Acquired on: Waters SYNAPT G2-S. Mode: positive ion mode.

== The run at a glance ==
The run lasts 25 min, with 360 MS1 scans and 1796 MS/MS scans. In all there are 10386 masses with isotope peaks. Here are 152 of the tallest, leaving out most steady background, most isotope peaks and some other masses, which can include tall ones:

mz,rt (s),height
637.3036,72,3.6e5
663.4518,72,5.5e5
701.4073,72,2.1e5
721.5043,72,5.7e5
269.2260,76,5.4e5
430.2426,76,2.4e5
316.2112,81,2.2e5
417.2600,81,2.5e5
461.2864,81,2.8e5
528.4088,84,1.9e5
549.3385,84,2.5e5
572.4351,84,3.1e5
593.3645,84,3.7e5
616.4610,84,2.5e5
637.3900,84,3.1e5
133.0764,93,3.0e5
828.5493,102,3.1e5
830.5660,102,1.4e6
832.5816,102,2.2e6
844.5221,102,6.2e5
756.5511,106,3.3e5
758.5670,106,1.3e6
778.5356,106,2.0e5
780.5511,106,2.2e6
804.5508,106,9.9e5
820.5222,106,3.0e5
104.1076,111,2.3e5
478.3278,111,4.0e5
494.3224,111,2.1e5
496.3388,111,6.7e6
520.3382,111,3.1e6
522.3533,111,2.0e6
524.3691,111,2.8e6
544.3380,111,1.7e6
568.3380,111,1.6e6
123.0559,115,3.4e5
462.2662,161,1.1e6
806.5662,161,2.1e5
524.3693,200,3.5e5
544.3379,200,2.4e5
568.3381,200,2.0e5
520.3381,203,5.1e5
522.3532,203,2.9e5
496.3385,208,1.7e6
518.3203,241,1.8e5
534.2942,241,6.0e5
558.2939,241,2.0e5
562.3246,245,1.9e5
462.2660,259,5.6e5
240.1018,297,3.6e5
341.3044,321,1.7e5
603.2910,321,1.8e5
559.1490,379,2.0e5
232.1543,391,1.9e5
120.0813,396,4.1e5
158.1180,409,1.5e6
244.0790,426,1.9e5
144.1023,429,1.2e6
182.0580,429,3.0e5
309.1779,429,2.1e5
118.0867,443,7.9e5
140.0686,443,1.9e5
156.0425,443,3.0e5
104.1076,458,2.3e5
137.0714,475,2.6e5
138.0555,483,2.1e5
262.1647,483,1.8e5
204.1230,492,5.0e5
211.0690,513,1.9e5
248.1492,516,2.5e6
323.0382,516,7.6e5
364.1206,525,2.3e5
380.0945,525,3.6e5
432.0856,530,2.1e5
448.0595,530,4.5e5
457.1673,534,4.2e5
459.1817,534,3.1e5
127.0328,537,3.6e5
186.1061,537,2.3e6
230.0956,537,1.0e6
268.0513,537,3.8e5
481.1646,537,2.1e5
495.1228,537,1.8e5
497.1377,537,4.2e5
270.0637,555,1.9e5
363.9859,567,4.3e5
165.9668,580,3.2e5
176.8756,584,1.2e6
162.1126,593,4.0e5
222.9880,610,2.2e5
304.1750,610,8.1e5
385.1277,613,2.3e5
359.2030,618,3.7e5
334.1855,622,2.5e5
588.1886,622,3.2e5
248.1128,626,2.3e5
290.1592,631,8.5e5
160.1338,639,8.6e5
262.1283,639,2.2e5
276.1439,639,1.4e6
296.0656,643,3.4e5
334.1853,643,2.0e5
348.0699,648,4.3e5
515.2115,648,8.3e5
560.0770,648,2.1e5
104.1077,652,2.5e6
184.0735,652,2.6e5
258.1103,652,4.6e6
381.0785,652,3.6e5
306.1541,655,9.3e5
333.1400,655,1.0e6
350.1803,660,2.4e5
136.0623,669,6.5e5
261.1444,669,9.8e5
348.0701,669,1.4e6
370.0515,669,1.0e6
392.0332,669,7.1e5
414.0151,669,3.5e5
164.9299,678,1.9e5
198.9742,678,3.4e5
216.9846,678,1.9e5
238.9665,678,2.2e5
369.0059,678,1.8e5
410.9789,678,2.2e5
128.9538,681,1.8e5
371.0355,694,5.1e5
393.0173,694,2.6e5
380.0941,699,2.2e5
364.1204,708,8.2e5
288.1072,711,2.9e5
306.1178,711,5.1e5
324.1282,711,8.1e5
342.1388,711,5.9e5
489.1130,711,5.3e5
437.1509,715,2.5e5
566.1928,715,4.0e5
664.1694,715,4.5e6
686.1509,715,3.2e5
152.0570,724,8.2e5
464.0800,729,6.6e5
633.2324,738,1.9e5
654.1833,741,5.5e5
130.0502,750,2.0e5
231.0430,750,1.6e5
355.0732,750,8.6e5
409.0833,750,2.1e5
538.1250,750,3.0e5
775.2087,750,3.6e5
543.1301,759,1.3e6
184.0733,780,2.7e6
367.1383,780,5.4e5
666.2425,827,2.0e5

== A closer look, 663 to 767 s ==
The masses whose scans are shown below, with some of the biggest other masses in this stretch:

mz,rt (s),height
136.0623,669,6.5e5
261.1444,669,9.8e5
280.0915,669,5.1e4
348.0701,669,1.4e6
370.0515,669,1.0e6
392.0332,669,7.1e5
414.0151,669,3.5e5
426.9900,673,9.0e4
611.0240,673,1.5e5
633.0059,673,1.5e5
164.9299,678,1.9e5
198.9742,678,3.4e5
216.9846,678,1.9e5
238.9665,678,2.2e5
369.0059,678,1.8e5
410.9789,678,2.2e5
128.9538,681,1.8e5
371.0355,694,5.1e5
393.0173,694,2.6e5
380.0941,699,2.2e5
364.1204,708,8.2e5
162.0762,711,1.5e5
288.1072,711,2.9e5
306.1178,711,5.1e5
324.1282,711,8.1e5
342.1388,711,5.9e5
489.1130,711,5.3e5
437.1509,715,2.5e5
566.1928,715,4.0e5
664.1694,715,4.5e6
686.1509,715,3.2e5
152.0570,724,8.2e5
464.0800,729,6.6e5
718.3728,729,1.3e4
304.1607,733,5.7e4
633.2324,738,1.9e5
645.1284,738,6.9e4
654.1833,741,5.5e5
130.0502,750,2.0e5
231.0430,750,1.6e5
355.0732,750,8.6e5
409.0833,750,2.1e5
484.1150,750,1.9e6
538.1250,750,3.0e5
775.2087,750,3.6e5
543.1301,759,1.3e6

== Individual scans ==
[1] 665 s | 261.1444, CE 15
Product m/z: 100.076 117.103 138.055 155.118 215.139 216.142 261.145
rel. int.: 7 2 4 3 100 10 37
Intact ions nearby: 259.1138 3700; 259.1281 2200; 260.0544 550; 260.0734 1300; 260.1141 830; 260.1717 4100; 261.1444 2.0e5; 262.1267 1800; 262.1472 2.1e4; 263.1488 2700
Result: Ion C11H21N2O5+, likely [M+H]+ of C11H20N2O5; structure open. Estimated probability 0.76. Class: Carboxylic acids and derivatives.
Fragment ions:
  100.076 C5H10NO+
  215.139 C10H19N2O3+
  261.145 C11H21N2O5+ precursor

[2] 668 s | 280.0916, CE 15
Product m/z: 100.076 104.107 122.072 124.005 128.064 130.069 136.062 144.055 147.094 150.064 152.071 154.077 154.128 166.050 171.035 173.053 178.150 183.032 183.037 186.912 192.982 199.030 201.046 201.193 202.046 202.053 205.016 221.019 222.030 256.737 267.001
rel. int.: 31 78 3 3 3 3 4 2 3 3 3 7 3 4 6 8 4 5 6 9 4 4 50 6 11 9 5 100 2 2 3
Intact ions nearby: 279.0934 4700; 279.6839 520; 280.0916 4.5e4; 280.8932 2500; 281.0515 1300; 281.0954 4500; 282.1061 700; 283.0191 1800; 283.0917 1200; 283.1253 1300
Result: [M+Na]+ of C8H20NO6P: Glycero-3-phosphocholine, C[N+](C)(C)CCOP(=O)([O-])OCC(O)CO. Estimated probability 0.91. Class: Glycerophospholipids. This scan alone may not settle the call.
Possible structures for C8H20NO6P [M+Na]+ (probability):
  Glycero-3-phosphocholine, C[N+](C)(C)CCOP(=O)([O-])OCC(O)CO 91%
  not listed 9%
Fragment ions:
  100.076 C5H10NO+
  104.107 C5H14NO+ choline
  221.019 C5H11NaO6P+ (*CCOP(=O)([O-])OCC(O)CO)

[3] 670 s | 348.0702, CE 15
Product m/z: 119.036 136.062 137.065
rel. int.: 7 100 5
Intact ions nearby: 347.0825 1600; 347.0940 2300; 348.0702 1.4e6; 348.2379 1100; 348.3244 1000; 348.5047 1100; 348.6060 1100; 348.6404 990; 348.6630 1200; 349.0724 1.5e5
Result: Likely adenosine 5'-monophosphate, Nc1ncnc2c1ncn2C1OC(COP(=O)(O)O)C(O)C1O or a close isomer (C10H14N5O7P, [M+H]+). Estimated probability 0.84.
Possible structures for C10H14N5O7P [M+H]+ (probability):
  adenosine 5'-monophosphate, Nc1ncnc2c1ncn2C1OC(COP(=O)(O)O)C(O)C1O 30%
  3'-AMP, Nc1ncnc2c1ncn2C1OC(CO)C(OP(=O)(O)O)C1O 5%
  2'-Adenylic acid, Nc1ncnc2c1ncn2C1OC(CO)C(O)C1OP(=O)(O)O 4%
  not listed 61%
Fragment ions:
  119.036 C5H3N4+
  136.062 C5H6N5+

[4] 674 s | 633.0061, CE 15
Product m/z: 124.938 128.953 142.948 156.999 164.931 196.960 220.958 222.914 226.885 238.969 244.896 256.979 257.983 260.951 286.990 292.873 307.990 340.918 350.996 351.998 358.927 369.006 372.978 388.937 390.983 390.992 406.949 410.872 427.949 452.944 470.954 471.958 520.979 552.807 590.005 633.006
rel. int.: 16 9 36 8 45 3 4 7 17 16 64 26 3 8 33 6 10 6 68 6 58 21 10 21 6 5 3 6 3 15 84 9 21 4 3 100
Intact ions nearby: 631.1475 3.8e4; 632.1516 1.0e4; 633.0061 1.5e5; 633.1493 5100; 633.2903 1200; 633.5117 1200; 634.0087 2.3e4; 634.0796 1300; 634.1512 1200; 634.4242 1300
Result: Likely inorganic or metal-containing ion. Estimated probability 0.80.

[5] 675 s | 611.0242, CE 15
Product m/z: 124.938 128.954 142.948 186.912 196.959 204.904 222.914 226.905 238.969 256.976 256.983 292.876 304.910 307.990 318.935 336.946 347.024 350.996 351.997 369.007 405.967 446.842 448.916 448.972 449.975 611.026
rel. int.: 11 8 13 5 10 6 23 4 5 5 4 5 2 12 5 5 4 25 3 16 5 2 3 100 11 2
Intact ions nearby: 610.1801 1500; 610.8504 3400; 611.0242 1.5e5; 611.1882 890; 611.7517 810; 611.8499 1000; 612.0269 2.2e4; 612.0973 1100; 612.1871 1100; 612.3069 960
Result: Likely inorganic or metal-containing ion. Estimated probability 0.80.

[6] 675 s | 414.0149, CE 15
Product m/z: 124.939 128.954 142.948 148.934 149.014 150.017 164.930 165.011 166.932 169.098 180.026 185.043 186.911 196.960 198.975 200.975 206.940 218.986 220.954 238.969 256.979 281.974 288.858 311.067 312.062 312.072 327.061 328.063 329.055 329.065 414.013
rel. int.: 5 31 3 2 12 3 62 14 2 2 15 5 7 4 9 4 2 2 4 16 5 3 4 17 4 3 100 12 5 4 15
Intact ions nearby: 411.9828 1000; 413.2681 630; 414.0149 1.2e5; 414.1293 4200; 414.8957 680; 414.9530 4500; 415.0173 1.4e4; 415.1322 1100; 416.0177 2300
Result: Likely inorganic or metal-containing ion. This scan alone may not settle the call. Estimated probability 0.78.

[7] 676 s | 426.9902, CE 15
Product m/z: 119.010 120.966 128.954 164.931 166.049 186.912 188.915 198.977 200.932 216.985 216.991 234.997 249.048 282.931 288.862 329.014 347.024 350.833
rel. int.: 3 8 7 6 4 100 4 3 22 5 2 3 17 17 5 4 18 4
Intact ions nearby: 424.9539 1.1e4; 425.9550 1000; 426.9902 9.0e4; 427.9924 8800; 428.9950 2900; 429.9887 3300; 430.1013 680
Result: Composition C9H14N2NaO12P2+; not identified further. Some main peaks are unassigned, so the spectrum may be mixed.

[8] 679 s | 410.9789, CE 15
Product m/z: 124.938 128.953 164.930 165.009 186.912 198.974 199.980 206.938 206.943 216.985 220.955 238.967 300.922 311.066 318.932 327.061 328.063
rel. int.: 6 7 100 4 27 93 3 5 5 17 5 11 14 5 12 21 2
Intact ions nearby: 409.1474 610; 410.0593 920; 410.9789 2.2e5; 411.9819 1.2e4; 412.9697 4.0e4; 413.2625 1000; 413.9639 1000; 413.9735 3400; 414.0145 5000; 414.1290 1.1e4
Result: Likely inorganic or metal-containing ion. Estimated probability 0.80.

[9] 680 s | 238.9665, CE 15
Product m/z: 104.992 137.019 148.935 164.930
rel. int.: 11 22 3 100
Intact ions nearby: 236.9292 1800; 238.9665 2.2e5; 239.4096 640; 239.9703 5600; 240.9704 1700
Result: Likely inorganic or metal-containing ion. Estimated probability 0.80.

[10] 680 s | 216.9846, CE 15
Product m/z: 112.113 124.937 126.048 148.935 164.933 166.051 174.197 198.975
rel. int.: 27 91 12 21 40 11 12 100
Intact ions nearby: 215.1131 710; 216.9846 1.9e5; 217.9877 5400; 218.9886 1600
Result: Likely inorganic or metal-containing ion. Estimated probability 0.80.

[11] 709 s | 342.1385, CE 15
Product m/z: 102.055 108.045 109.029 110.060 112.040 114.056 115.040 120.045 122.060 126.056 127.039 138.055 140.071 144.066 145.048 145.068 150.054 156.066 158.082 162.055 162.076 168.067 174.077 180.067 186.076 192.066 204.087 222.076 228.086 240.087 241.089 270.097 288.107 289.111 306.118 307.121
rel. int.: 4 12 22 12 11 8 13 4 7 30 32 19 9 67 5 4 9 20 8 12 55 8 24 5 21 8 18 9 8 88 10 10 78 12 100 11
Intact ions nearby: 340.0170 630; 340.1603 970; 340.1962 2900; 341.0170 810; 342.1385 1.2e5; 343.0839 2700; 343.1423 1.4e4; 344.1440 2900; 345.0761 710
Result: Ion C12H24NO10+, likely [M+H]+ of C12H23NO10; structure open. Estimated probability 0.96.
Possible structures for C12H23NO10 [M+H]+ (probability):
  O=C(CNC1C(O)OC(CO)C(O)C1O)C(O)C(O)C(O)CO 10%
  O=CC(NCC(=O)C(O)C(O)C(O)CO)C(O)C(O)C(O)CO (in silico) 6%
  not listed 84%
Fragment ions:
  102.055 C4H8NO2+
  108.045 C6H6NO+
  109.029 C6H5O2+
  110.060 C6H8NO+
  112.040 C5H6NO2+
  114.056 C5H8NO2+
  115.040 C5H7O3+
  120.045 C7H6NO+
  122.060 C7H8NO+
  126.056 C6H8NO2+
  127.039 C6H7O3+
  138.055 C7H8NO2+
  140.071 C7H10NO2+
  144.066 C6H10NO3+
  156.066 C7H10NO3+
  158.082 C7H12NO3+
  162.055 C9H8NO2+
  162.076 C6H12NO4+
  168.067 C8H10NO3+
  174.077 C7H12NO4+
  186.076 C8H12NO4+
  192.066 C10H10NO3+
  204.087 C8H14NO5+
  222.076 C11H12NO4+
  240.087 C11H14NO5+

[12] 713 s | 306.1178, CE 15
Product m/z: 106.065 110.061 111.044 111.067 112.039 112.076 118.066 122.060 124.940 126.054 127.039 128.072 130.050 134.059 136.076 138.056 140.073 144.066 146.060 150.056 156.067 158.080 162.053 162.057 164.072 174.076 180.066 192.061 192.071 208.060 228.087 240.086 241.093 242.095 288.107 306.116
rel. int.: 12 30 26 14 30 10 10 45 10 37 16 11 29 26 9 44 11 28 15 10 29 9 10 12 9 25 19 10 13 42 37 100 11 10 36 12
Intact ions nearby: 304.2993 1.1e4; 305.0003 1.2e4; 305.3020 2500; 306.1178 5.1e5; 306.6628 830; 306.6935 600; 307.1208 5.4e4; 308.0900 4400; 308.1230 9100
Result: Comes out with scan 11, and the two masses fit one molecule, C12H23NO10, as [M+H]+ there and [M+H-2H2O]+ here. The ion is then C12H20NO8+.
Possible structures for C12H23NO10 [M+H-2H2O]+ (probability):
  O=C(CNC1C(O)OC(CO)C(O)C1O)C(O)C(O)C(O)CO 11%
  not listed 89%
Fragment ions:
  106.065 C7H8N+
  110.061 C6H8NO+
  111.044 C6H7O2+
  112.039 C5H6NO2+
  112.076 C6H10NO+
  118.066 C8H8N+
  122.060 C7H8NO+
  126.054 C6H8NO2+
  127.039 C6H7O3+
  130.050 C5H8NO3+
  134.059 C8H8NO+
  136.076 C8H10NO+
  138.056 C7H8NO2+
  144.066 C6H10NO3+
  146.060 C9H8NO+
  150.056 C8H8NO2+
  164.072 C9H10NO2+
  174.076 C7H12NO4+
  180.066 C9H10NO3+
  208.060 C10H10NO4+
  228.087 C10H14NO5+
  241.093 C8H17O8+
  306.116 C12H20NO8+ precursor

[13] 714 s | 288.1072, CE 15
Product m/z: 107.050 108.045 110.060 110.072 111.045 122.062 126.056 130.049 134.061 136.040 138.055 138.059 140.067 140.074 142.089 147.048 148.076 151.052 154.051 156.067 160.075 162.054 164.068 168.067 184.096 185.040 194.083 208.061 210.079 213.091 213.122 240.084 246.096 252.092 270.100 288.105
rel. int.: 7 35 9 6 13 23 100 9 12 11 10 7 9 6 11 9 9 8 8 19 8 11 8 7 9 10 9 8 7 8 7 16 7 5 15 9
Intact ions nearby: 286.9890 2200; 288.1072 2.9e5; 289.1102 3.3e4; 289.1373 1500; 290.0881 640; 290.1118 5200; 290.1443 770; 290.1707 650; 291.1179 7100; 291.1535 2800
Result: Comes out with scan 11, whose fragments include this mass, so it may be a piece formed before the scan. Without that clue: Best ion formula, uncertain: C12H18NO7+. Estimated probability 0.87.
Fragment ions:
  107.050 C7H7O+
  108.045 C6H6NO+
  110.060 C6H8NO+
  111.045 C6H7O2+
  126.056 C6H8NO2+
  134.061 C8H8NO+
  136.040 C7H6NO2+
  138.055 C7H8NO2+
  148.076 C9H10NO+
  154.051 C7H8NO3+
  156.067 C7H10NO3+
  208.061 C10H10NO4+

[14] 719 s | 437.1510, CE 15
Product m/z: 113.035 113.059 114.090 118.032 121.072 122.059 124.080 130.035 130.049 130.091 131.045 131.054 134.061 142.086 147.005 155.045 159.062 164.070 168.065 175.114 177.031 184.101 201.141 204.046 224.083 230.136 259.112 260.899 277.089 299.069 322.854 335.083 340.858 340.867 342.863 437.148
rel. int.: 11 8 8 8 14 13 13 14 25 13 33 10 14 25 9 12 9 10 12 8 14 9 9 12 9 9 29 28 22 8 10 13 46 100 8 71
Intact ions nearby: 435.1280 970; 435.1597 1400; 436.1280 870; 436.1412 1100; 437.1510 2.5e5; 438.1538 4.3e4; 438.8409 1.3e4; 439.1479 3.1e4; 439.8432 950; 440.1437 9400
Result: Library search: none. Formula: undetermined. By mass alone: 155.045 C6H7N2O3+, 113.035 C4H5N2O2+.

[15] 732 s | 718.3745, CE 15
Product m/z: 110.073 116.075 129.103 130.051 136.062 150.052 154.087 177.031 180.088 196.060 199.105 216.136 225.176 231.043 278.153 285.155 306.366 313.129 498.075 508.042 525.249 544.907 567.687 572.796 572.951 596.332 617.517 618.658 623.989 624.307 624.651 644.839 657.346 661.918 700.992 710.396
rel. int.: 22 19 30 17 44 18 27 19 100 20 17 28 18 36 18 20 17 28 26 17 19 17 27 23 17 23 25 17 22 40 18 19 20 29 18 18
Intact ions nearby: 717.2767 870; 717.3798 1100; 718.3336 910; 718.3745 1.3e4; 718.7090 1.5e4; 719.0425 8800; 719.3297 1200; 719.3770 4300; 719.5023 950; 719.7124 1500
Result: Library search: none. Formula: undetermined. By mass alone: 154.087 C8H12NO2+, 130.051 C5H8NO3+, 129.103 C6H13N2O+. The spectrum may be mixed.

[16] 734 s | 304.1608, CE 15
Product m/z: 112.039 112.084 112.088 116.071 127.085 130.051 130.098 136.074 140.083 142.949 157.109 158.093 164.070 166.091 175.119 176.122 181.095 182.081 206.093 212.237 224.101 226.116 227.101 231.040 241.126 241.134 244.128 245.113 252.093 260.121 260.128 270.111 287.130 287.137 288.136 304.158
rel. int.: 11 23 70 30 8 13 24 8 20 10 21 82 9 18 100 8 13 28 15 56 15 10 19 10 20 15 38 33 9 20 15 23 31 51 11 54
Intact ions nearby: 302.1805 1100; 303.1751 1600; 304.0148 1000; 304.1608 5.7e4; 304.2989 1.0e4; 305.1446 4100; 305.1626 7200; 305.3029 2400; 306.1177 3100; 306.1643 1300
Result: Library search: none. Formula candidates: C11H22N5O5+ 0.70. If right, neutral C11H21N5O5, [M+H]+. Assuming C11H22N5O5+: fragment formulas: 287.137 C11H19N4O5+, 226.116 C5H16N5O5+, 206.093 C10H12N3O2+, 175.119 C6H15N4O2+, 158.093 C6H12N3O2+, 157.109 C6H13N4O+, 140.083 C6H10N3O+, 130.098 C5H12N3O+, 130.051 C5H8NO3+, 116.071 C5H10NO2+, 112.088 C5H10N3+, 112.039 C5H6NO2+. Losses from the precursor: NH3 to 287.137, C6H6 to 226.116, C5H7NO3 to 175.119.

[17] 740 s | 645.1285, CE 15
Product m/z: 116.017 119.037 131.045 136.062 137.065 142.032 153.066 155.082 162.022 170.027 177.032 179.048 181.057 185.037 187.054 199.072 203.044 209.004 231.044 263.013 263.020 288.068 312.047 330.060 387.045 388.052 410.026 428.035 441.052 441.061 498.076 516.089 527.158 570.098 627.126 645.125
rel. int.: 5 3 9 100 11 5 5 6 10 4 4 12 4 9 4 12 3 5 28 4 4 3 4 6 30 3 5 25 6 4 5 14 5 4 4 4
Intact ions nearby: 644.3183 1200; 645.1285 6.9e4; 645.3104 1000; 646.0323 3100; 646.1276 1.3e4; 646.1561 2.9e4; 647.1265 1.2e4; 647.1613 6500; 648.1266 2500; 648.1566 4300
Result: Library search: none. Formula: undetermined. Losses from the precursor: C5H7NO3 to 516.089. By mass alone: 153.066 C7H9N2O2+, 136.062 C5H6N5+. Commonly read as 136.062 (protonated adenine), though other structures fit.

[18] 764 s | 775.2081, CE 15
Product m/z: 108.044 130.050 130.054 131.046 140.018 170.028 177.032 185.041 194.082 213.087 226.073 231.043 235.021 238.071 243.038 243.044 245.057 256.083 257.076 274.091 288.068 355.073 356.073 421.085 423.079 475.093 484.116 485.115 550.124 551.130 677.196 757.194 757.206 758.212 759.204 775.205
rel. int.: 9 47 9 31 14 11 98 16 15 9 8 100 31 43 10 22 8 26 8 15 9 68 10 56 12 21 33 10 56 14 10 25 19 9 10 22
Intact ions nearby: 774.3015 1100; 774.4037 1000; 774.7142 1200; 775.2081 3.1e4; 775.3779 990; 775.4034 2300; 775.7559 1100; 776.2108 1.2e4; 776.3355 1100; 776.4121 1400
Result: Best ion formula, uncertain: C26H43N6O17S2+. Estimated probability 0.59.
Possible structures for C26H42N6O17S2 [M+H]+ (probability):
  NC(CCC(=O)NC(CSSCC(NC(=O)CCC(NCC(=O)C(O)C(O)C(O)CO)C(=O)O)C(=O)NCC(=O)O)C(=O)NCC(=O)O)C(=O)O (in silico) 17%
  not listed 83%
Fragment ions:
  130.050 C5H8NO3+
  131.046 C4H7N2O3+
  140.018 C6H6NOS+
  170.028 C7H8NO2S+
  194.082 C10H12NO3+
  243.038 C8H11N4OS2+
  243.044 C9H11N2O4S+
  757.206 C26H41N6O16S2+
  775.205 C26H43N6O17S2+ precursor

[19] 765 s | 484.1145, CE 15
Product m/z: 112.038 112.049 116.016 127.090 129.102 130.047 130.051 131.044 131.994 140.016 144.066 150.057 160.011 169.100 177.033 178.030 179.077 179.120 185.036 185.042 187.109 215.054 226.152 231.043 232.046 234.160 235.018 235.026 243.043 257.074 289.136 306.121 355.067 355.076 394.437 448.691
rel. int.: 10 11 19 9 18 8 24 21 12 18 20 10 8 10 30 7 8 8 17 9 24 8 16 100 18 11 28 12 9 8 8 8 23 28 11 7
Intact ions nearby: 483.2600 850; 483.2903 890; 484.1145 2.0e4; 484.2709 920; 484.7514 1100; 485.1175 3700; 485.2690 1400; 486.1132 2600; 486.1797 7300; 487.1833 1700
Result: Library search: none. Formula: undetermined. By mass alone: 144.066 C6H10NO3+, 130.051 C5H8NO3+.

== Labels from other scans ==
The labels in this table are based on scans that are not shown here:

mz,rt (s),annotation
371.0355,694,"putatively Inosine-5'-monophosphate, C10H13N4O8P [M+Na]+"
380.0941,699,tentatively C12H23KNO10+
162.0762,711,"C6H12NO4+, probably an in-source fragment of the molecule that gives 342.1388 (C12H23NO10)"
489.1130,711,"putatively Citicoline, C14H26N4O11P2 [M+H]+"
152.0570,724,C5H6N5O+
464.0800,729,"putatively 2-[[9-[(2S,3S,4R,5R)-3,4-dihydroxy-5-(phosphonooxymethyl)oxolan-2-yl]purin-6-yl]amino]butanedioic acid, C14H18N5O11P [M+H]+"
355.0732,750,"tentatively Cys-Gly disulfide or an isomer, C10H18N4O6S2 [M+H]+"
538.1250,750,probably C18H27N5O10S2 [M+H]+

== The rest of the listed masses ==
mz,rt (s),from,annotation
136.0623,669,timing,probably an in-source fragment of the molecule that gives 348.0701 (likely adenosine 5'-monophosphate or an isomer)
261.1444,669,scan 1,probably C11H20N2O5 [M+H]+
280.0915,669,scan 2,"likely Glycero-3-phosphocholine, C8H20NO6P [M+Na]+"
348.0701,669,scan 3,"likely adenosine 5'-monophosphate or an isomer, C10H14N5O7P [M+H]+"
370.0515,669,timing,probably [M+Na]+ of the molecule that gives 348.0701 (likely adenosine 5'-monophosphate or an isomer)
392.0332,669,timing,probably [M+2Na-H]+ of the molecule that gives 348.0701 (likely adenosine 5'-monophosphate or an isomer)
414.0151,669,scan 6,probably an inorganic or metal-containing ion
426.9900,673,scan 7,probably C9H14N2NaO12P2+ (the spectrum may be mixed)
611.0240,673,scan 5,probably an inorganic or metal-containing ion
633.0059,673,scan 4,probably an inorganic or metal-containing ion
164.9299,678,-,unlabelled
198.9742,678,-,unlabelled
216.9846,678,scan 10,probably an inorganic or metal-containing ion
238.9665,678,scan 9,probably an inorganic or metal-containing ion
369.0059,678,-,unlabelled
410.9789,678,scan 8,probably an inorganic or metal-containing ion
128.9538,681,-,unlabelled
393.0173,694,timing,probably [M+2Na-H]+ of the molecule that gives 371.0355 (putatively Inosine-5'-monophosphate)
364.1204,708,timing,probably [M+Na]+ of the molecule that gives 342.1388 (C12H23NO10)
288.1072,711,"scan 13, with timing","C12H18NO7+, probably an in-source fragment of the molecule that gives 342.1388 (C12H23NO10)"
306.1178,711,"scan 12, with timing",probably [M+H-2H2O]+ of the molecule that gives 342.1388 (C12H23NO10)
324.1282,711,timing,probably [M+H-H2O]+ of the molecule that gives 342.1388 (C12H23NO10)
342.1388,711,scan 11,probably C12H23NO10 [M+H]+
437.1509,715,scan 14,unlabelled
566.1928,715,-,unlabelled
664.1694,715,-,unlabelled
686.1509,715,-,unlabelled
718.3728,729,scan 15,unlabelled
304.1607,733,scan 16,unlabelled
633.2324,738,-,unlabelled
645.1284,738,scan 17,unlabelled
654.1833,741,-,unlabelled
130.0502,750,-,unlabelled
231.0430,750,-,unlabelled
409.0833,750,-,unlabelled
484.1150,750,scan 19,unlabelled
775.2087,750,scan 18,tentatively C26H43N6O17S2+
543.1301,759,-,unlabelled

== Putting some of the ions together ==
- At 669 s, 4 masses probably come from one molecule, likely adenosine 5'-monophosphate or an isomer (C10H14N5O7P): 348.0701 [M+H]+, 370.0515 [M+Na]+, 392.0332 [M+2Na-H]+ and 136.0623 fragment.
- At 694 s, 2 masses probably come from one molecule, putatively Inosine-5'-monophosphate (C10H13N4O8P): 371.0355 [M+Na]+ and 393.0173 [M+2Na-H]+.
- At 711 s, 6 masses probably come from one molecule, C12H23NO10: 342.1388 [M+H]+, 364.1204 [M+Na]+, 324.1282 [M+H-H2O]+, 306.1178 [M+H-2H2O]+, 162.0762 fragment and 288.1072 fragment.